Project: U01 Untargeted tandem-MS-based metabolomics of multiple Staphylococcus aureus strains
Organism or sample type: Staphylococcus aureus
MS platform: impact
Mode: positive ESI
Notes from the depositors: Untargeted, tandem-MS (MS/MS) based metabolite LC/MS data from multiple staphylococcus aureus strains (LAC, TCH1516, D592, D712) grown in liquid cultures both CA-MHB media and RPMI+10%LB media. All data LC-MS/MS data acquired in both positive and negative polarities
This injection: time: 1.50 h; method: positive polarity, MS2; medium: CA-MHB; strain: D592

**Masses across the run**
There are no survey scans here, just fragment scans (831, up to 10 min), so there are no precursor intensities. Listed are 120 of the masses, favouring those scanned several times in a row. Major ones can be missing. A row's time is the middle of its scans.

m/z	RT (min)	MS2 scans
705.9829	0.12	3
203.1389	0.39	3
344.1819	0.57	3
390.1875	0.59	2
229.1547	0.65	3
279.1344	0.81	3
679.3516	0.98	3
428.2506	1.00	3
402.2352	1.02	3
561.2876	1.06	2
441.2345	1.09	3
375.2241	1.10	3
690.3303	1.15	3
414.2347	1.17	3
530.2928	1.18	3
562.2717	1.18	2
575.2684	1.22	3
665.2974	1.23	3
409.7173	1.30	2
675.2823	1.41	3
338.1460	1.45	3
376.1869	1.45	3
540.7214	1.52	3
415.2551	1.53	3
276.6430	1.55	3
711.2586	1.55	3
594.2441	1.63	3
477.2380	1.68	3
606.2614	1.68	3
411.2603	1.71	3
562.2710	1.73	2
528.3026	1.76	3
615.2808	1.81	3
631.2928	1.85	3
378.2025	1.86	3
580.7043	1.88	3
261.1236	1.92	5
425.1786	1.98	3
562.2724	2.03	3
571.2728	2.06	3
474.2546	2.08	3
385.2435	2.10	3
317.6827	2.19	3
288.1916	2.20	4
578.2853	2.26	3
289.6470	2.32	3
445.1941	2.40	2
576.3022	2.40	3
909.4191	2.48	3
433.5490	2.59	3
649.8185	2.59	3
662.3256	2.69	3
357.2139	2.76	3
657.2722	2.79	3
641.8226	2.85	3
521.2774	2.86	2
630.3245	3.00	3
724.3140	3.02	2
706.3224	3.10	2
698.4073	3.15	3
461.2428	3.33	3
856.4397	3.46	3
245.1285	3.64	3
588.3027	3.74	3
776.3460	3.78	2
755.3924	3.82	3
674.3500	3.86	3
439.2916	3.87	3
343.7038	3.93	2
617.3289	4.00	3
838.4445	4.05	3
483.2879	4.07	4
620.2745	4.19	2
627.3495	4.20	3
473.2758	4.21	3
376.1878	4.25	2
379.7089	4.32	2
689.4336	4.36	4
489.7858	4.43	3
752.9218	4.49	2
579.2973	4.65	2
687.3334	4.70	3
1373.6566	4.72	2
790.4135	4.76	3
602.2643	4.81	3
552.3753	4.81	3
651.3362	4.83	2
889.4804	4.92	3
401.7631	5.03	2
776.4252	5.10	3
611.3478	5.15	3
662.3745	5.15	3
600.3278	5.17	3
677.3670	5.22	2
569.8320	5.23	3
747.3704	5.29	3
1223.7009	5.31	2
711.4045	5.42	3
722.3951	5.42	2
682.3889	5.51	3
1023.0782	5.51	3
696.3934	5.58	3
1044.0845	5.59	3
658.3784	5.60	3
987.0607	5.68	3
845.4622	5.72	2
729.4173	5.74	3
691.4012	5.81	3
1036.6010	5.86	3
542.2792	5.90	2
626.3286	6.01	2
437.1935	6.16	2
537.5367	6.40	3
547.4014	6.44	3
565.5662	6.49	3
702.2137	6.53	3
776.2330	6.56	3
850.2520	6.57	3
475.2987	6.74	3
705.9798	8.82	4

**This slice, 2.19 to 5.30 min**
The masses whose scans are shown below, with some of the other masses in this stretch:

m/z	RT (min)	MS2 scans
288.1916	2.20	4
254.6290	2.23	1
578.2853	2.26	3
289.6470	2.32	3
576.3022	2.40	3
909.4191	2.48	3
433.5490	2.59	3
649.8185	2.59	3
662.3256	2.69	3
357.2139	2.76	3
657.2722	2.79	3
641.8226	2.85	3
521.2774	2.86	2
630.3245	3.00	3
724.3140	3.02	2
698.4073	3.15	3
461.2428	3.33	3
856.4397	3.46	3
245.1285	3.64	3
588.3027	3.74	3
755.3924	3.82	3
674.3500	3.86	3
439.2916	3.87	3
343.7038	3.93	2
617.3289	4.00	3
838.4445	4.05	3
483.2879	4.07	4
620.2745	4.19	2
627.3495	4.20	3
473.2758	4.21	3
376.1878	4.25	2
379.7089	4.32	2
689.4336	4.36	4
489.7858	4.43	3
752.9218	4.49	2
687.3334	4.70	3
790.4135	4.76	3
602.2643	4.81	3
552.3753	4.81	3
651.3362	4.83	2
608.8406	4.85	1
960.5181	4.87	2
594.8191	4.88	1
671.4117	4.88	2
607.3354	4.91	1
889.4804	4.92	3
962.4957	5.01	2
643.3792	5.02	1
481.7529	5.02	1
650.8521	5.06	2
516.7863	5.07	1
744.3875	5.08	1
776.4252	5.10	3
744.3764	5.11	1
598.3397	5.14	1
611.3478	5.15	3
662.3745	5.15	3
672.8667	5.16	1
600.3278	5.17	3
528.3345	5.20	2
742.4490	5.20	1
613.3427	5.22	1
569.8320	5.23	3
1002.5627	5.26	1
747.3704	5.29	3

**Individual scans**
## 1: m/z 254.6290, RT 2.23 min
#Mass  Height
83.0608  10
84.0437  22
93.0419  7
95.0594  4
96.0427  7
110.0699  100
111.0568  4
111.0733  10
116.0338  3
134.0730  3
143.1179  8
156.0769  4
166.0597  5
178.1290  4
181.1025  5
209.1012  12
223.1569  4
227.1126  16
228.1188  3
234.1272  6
No annotation.

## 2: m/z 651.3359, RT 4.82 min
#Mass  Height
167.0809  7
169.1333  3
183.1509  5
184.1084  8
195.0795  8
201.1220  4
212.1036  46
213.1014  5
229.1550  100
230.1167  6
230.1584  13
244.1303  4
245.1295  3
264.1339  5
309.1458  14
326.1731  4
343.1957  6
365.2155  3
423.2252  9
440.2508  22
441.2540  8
Ion C30H47N6O10+, likely [M+H]+ of C30H46N6O10; structure open. This scan alone may not settle the call.
Annotated peaks:
- 326.1731 C20H24NO3+
- 264.1339 C13H18N3O3+
- 230.1167 C14H16NO2+
- 229.1550 C11H21N2O3+
- 213.1014 C13H13N2O+
- 195.0795 C14H11O+
- 167.0809 C8H11N2O2+

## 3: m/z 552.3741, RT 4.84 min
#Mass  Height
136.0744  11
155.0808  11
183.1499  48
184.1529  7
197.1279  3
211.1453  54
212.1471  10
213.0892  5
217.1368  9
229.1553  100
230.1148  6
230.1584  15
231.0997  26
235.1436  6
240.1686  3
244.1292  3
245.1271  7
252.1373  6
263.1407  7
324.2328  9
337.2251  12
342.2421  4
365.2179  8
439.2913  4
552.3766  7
Ion C28H50N5O6+, likely [M+H]+ of C28H49N5O6; structure open.
Candidates for C28H49N5O6 [M+H]+, with the chance of each:
- 11% CC(C)CC(N)C(=O)N1CCCC1C(=O)NC(CC(C)C)C(=O)N1CCCC1C(=O)NC(CC(C)C)C(=O)O
- 4% CCC(C)C(N)C(=O)N1CCCC1C(=O)NC(C(=O)N1CCCC1C(=O)NC(C(=O)O)C(C)CC)C(C)CC (in silico)
- 85% not listed
Annotated peaks:
- 552.3766 C28H50N5O6+ precursor
- 365.2179 C18H29N4O4+
- 342.2421 C22H32NO2+
- 263.1407 C19H19O+
- 252.1373 C17H18NO+
- 245.1271 C14H17N2O2+
- 235.1436 C13H19N2O2+
- 231.0997 C14H15O3+
- 229.1553 C11H21N2O3+
- 213.0892 C14H13O2+
- 211.1453 C16H19+
- 183.1499 C10H19N2O+
- 155.0808 C7H11N2O2+
- 136.0744 C8H10NO+

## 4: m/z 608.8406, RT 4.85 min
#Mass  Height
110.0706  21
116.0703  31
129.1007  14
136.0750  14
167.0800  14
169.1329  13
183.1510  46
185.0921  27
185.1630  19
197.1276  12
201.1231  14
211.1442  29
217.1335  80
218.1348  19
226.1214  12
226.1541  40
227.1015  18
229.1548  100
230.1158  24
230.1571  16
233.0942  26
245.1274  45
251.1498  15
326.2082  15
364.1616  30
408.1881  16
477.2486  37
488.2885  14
Fragments with one fitting formula: 116.0703 C5H10NO2+.

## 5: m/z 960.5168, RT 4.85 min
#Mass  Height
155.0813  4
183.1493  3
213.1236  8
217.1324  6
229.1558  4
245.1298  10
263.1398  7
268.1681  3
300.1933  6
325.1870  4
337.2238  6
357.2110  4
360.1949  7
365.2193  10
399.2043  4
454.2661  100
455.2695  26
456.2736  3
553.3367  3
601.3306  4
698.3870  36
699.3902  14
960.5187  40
Ion C49H70N9O11+, likely [M+H]+ of C49H69N9O11; structure open.
Annotated peaks:
- 960.5187 C49H70N9O11+ precursor
- 217.1324 C13H17N2O+
- 213.1236 C10H17N2O3+

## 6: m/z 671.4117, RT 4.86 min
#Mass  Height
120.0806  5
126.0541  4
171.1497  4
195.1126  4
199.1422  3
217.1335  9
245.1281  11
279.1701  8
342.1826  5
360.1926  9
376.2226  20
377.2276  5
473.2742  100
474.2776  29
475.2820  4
Tentatively CC(C)CC(NC(=O)C(Cc1ccccc1)NC(=O)C1CCCN1C(=O)C1CCCN1C(=O)C(NC(=O)C(N)C(C)C)C(C)C)C(=O)O or a related isomer (C35H54N6O7, [M+H]+). Likely class: Polypeptides.
Annotated peaks:
- 473.2742 C25H37N4O5+
- 342.1826 C24H24NO+
- 279.1701 C15H23N2O3+
- 245.1281 C14H17N2O2+
- 217.1335 C13H17N2O+
- 195.1126 C10H15N2O2+
- 171.1497 C9H19N2O+
- 120.0806 C8H10N+

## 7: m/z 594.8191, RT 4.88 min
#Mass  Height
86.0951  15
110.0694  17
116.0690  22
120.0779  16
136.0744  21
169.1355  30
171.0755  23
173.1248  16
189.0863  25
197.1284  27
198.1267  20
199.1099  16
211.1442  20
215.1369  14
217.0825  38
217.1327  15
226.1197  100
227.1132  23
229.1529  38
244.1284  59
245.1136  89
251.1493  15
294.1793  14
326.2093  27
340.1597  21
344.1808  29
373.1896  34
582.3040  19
Fragments with one fitting formula: 116.0690 C5H10NO2+, 86.0951 C5H12N+.

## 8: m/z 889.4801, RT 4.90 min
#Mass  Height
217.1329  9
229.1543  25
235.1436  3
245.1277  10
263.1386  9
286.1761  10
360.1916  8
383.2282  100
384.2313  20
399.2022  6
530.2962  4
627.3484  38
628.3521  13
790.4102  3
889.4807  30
Tentatively CCC(C)C(NC(=O)C1CCCN1C(=O)CNC(=O)C1CCCN1C(=O)C(Cc1ccccc1)NC(=O)C1CCCN1C(=O)C(Cc1ccc(O)cc1)NC(=O)C(N)C(C)C)C(=O)O or a related isomer (C46H64N8O10, [M+H]+). Likely class: Carboxylic acids and derivatives.
Candidates for C46H64N8O10 [M+H]+, with the chance of each:
- 38% CCC(C)C(NC(=O)C1CCCN1C(=O)CNC(=O)C1CCCN1C(=O)C(Cc1ccccc1)NC(=O)C1CCCN1C(=O)C(Cc1ccc(O)cc1)NC(=O)C(N)C(C)C)C(=O)O
- 62% not listed
Annotated peaks:
- 889.4807 C46H65N8O10+ precursor
- 263.1386 C14H19N2O3+
- 245.1277 C14H17N2O2+
- 229.1543 C11H21N2O3+
- 217.1329 C13H17N2O+

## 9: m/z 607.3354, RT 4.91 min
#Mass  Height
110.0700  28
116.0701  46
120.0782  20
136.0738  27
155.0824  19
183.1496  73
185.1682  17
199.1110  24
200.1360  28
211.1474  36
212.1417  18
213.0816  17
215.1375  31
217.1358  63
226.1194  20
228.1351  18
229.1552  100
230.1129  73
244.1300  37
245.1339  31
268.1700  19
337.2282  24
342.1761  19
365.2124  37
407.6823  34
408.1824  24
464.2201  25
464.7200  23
Fragments with one fitting formula: 116.0701 C5H10NO2+.

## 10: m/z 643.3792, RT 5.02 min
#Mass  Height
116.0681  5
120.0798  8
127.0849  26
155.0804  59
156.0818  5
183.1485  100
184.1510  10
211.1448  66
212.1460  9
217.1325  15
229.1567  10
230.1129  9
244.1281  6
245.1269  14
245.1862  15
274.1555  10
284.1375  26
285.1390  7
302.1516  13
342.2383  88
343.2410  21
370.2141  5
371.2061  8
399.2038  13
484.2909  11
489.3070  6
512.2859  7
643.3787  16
Ion C33H51N6O7+, likely [M+H]+ of C33H50N6O7; structure open. Likely class: Polypeptides.
Candidates for C33H50N6O7 [M+H]+, with the chance of each:
- 9% CCC(C)C(NC(=O)C(NC(=O)C1CCCN1C(=O)C(Cc1ccccc1)NC(=O)C1CCCN1C(=O)CN)C(C)CC)C(=O)O
- 3% CCC(C)C(NC(=O)C1CCCN1C(=O)C(Cc1ccccc1)NC(=O)C1CCCN1C(=O)CN)C(=O)NC(CC(C)C)C(=O)O
- 88% not listed
Annotated peaks:
- 643.3787 C33H51N6O7+ precursor
- 399.2038 C21H27N4O4+
- 302.1516 C21H20NO+
- 284.1375 C16H18N3O2+
- 245.1862 C12H25N2O3+
- 245.1269 C14H17N2O2+
- 244.1281 C10H18N3O4+
- 230.1129 C9H16N3O4+
- 229.1567 C16H21O+
- 217.1325 C13H17N2O+
- 211.1448 C11H19N2O2+
- 183.1485 C10H19N2O+
- 155.0804 C7H11N2O2+
- 120.0798 C8H10N+

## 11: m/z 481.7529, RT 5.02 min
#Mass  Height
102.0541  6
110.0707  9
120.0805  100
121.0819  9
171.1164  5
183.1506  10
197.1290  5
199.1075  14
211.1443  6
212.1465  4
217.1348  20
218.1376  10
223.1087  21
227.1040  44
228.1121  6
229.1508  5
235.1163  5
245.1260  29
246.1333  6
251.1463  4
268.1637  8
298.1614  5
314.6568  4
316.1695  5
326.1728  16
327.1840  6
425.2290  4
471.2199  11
Fragments with one fitting formula: 120.0805 C8H10N+, 102.0541 C4H8NO2+. Possible markers: 120.0805 (phenylalanine immonium).

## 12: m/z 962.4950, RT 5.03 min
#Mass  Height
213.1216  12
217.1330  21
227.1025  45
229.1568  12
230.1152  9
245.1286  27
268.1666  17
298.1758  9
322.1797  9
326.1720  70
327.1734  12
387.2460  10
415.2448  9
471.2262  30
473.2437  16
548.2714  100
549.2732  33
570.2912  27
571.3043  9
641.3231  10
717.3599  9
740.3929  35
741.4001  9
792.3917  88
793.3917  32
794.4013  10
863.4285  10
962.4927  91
Ion C48H68N9O12+, likely [M+H]+ of C48H67N9O12; structure open. Likely class: Carboxylic acids and derivatives.
Candidates for C48H67N9O12 [M+H]+, with the chance of each:
- 14% CC(NC(=O)C(N)C(C)C)C(=O)N1CCCC1C(=O)NC(Cc1ccccc1)C(=O)N1CCCC1C(=O)NC(CCC(=O)O)C(=O)NC(C(=O)NC(Cc1ccccc1)C(=O)NCC(=O)O)C(C)C (in silico)
- 86% not listed
Annotated peaks:
- 962.4927 C48H68N9O12+ precursor
- 863.4285 C43H59N8O11+ loss of C5H9NO
- 229.1568 C16H21O+
- 217.1330 C13H17N2O+
- 213.1216 C10H17N2O3+

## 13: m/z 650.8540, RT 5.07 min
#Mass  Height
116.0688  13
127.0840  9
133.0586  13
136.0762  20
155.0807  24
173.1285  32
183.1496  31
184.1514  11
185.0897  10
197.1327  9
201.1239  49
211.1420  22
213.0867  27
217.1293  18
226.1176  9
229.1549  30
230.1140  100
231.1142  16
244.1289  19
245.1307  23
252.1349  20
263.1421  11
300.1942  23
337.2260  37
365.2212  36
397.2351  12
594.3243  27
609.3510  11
Fragments with one fitting formula: 136.0762 C8H10NO+, 116.0688 C5H10NO2+. Possible markers: 136.0762 (tyrosine immonium).

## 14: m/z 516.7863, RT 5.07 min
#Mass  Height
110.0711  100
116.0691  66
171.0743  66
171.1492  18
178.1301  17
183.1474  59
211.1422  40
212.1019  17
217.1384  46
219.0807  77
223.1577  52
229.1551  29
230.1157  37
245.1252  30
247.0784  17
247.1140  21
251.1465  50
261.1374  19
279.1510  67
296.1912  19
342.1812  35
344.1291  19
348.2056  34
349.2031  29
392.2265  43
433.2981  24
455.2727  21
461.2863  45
Fragments with one fitting formula: 116.0691 C5H10NO2+.

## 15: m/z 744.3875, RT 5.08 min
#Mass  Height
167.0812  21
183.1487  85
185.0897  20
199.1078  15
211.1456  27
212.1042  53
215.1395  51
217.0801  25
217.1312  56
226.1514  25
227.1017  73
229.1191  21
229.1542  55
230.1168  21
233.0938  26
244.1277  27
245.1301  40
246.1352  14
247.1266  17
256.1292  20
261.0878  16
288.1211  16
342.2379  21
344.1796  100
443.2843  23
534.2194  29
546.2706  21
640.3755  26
Unknown.

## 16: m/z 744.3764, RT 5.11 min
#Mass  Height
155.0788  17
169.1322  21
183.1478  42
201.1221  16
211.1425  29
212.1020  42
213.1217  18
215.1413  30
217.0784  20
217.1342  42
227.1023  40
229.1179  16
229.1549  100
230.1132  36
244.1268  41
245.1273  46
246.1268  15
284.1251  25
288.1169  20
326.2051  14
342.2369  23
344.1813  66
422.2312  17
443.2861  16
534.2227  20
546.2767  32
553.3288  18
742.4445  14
No annotation.

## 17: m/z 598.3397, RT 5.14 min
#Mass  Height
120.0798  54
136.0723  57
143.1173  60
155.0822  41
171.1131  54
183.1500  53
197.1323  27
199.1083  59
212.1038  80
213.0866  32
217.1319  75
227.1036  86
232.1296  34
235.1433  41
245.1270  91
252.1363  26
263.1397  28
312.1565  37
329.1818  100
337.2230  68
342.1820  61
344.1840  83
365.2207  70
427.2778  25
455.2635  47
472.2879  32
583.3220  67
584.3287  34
Unknown.

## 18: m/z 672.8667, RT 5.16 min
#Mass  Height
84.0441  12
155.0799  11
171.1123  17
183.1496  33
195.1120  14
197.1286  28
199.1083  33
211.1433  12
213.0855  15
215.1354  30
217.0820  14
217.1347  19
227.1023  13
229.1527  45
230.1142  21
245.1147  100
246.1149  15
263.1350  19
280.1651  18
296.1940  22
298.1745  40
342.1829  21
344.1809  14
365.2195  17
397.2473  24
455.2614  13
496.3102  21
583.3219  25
Fragments with one fitting formula: 84.0441 C4H6NO+.

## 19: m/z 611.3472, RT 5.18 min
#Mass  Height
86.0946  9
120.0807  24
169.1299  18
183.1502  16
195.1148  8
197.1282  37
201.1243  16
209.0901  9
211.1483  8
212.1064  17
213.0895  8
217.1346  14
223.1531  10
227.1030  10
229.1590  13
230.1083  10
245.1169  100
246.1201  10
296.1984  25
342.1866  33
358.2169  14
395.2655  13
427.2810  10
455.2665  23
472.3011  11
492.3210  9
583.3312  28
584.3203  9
Fragments with one fitting formula: 120.0807 C8H10N+, 86.0946 C5H12N+. Possible markers: 120.0807 (phenylalanine immonium).

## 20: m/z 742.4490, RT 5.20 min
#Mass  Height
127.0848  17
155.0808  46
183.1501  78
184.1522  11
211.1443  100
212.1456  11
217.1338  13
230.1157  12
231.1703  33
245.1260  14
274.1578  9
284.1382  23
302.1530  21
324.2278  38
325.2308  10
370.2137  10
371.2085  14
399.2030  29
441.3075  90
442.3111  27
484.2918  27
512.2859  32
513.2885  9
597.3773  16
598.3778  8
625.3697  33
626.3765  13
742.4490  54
Tentatively CCC(C)C(NC(=O)C(NC(=O)C1CCCN1C(=O)C(Cc1ccccc1)NC(=O)C1CCCN1C(=O)CN)C(C)CC)C(=O)NC(C(=O)O)C(C)C or a related isomer (C38H59N7O8, [M+H]+). Likely class: Polypeptides.
Candidates for C38H59N7O8 [M+H]+, with the chance of each:
- 42% CCC(C)C(NC(=O)C(NC(=O)C1CCCN1C(=O)C(Cc1ccccc1)NC(=O)C1CCCN1C(=O)CN)C(C)CC)C(=O)NC(C(=O)O)C(C)C
- 12% CCC(C)C(NC(=O)C1CCCN1C(=O)C(Cc1ccccc1)NC(=O)C1CCCN1C(=O)CN)C(=O)NC(CC(C)C)C(=O)NC(C(=O)O)C(C)C
- 46% not listed
Annotated peaks:
- 742.4490 C38H60N7O8+ precursor
- 512.2859 C27H38N5O5+
- 284.1382 C16H18N3O2+
- 274.1578 C20H20N+
- 231.1703 C11H23N2O3+
- 217.1338 C13H17N2O+
- 211.1443 C11H19N2O2+
- 155.0808 C7H11N2O2+

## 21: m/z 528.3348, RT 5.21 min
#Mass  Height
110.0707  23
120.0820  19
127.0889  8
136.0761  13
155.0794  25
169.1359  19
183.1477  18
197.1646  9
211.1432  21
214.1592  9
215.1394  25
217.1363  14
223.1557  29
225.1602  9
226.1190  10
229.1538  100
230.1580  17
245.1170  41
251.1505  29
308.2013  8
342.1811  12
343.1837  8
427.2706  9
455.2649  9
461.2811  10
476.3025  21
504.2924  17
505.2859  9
Fragments with one fitting formula: 136.0761 C8H10NO+.

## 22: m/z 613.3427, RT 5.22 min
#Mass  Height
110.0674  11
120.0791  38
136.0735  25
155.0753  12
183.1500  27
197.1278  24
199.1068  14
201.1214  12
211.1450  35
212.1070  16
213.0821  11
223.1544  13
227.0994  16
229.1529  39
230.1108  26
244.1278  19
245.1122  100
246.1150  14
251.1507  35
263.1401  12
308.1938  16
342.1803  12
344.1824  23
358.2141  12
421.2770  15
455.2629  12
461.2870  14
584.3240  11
Not annotated.

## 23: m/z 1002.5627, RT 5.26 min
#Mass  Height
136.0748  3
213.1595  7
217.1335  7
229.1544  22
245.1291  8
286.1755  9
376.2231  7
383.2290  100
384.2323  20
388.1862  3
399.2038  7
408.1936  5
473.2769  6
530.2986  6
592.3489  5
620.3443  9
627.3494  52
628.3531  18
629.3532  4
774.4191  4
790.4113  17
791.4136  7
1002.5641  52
Ion C52H76N9O11+, likely [M+H]+ of C52H75N9O11; structure open.
Annotated peaks:
- 1002.5641 C52H76N9O11+ precursor
- 229.1544 C11H21N2O3+
- 217.1335 C13H17N2O+
- 213.1595 C11H21N2O2+

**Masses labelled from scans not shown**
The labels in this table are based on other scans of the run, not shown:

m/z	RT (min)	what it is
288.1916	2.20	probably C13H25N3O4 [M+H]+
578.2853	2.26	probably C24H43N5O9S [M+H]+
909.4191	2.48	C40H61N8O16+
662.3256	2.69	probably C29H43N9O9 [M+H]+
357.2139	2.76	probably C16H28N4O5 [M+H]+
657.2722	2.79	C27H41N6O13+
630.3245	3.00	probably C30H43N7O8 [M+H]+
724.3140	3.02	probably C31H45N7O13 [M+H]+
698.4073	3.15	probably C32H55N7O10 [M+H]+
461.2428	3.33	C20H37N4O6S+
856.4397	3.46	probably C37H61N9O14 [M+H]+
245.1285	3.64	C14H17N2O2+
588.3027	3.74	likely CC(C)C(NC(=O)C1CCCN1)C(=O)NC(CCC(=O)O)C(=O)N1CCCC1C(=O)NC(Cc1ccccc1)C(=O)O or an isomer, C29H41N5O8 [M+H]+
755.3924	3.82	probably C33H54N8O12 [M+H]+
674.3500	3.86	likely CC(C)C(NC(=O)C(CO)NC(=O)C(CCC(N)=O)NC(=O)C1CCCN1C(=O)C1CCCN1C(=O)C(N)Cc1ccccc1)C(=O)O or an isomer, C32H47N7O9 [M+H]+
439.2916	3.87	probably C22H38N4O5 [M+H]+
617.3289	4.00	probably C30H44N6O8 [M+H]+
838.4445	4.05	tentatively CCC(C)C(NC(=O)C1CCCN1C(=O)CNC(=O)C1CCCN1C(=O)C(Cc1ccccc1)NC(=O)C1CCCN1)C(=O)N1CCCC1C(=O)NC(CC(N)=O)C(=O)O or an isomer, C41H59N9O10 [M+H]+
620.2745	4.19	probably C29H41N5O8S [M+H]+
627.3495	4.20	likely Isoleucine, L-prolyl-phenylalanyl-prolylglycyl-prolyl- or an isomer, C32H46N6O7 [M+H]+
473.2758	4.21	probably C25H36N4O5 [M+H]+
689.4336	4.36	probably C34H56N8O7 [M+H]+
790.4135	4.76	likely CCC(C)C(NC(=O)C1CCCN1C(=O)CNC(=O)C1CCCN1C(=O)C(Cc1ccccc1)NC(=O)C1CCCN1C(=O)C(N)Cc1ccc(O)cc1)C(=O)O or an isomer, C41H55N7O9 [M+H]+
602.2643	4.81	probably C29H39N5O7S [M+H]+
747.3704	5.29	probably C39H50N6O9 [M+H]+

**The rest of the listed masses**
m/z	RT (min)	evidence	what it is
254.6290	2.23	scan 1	no label
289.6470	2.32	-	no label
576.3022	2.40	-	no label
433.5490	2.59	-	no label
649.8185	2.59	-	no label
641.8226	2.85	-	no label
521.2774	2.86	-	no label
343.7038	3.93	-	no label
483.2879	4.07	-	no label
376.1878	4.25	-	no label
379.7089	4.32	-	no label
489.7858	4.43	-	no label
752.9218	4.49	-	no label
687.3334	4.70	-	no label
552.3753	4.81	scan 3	probably C28H49N5O6 [M+H]+
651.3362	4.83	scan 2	probably C30H46N6O10 [M+H]+
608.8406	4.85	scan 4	no label
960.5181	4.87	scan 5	probably C49H69N9O11 [M+H]+
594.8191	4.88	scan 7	no label
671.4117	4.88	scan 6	tentatively CC(C)CC(NC(=O)C(Cc1ccccc1)NC(=O)C1CCCN1C(=O)C1CCCN1C(=O)C(NC(=O)C(N)C(C)C)C(C)C)C(=O)O or an isomer, C35H54N6O7 [M+H]+
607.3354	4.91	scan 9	no label
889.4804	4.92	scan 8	tentatively CCC(C)C(NC(=O)C1CCCN1C(=O)CNC(=O)C1CCCN1C(=O)C(Cc1ccccc1)NC(=O)C1CCCN1C(=O)C(Cc1ccc(O)cc1)NC(=O)C(N)C(C)C)C(=O)O or an isomer, C46H64N8O10 [M+H]+
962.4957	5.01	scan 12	probably C48H67N9O12 [M+H]+
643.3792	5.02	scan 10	probably C33H50N6O7 [M+H]+
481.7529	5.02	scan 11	no label
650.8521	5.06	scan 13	no label
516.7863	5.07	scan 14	no label
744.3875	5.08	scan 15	no label
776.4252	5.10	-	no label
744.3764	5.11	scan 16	no label
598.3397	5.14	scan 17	no label
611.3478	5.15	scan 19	no label
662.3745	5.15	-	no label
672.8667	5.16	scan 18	no label
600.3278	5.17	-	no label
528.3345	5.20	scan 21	no label
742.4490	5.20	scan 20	tentatively CCC(C)C(NC(=O)C(NC(=O)C1CCCN1C(=O)C(Cc1ccccc1)NC(=O)C1CCCN1C(=O)CN)C(C)CC)C(=O)NC(C(=O)O)C(C)C or an isomer, C38H59N7O8 [M+H]+
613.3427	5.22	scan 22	no label
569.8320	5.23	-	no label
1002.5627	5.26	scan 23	probably C52H75N9O11 [M+H]+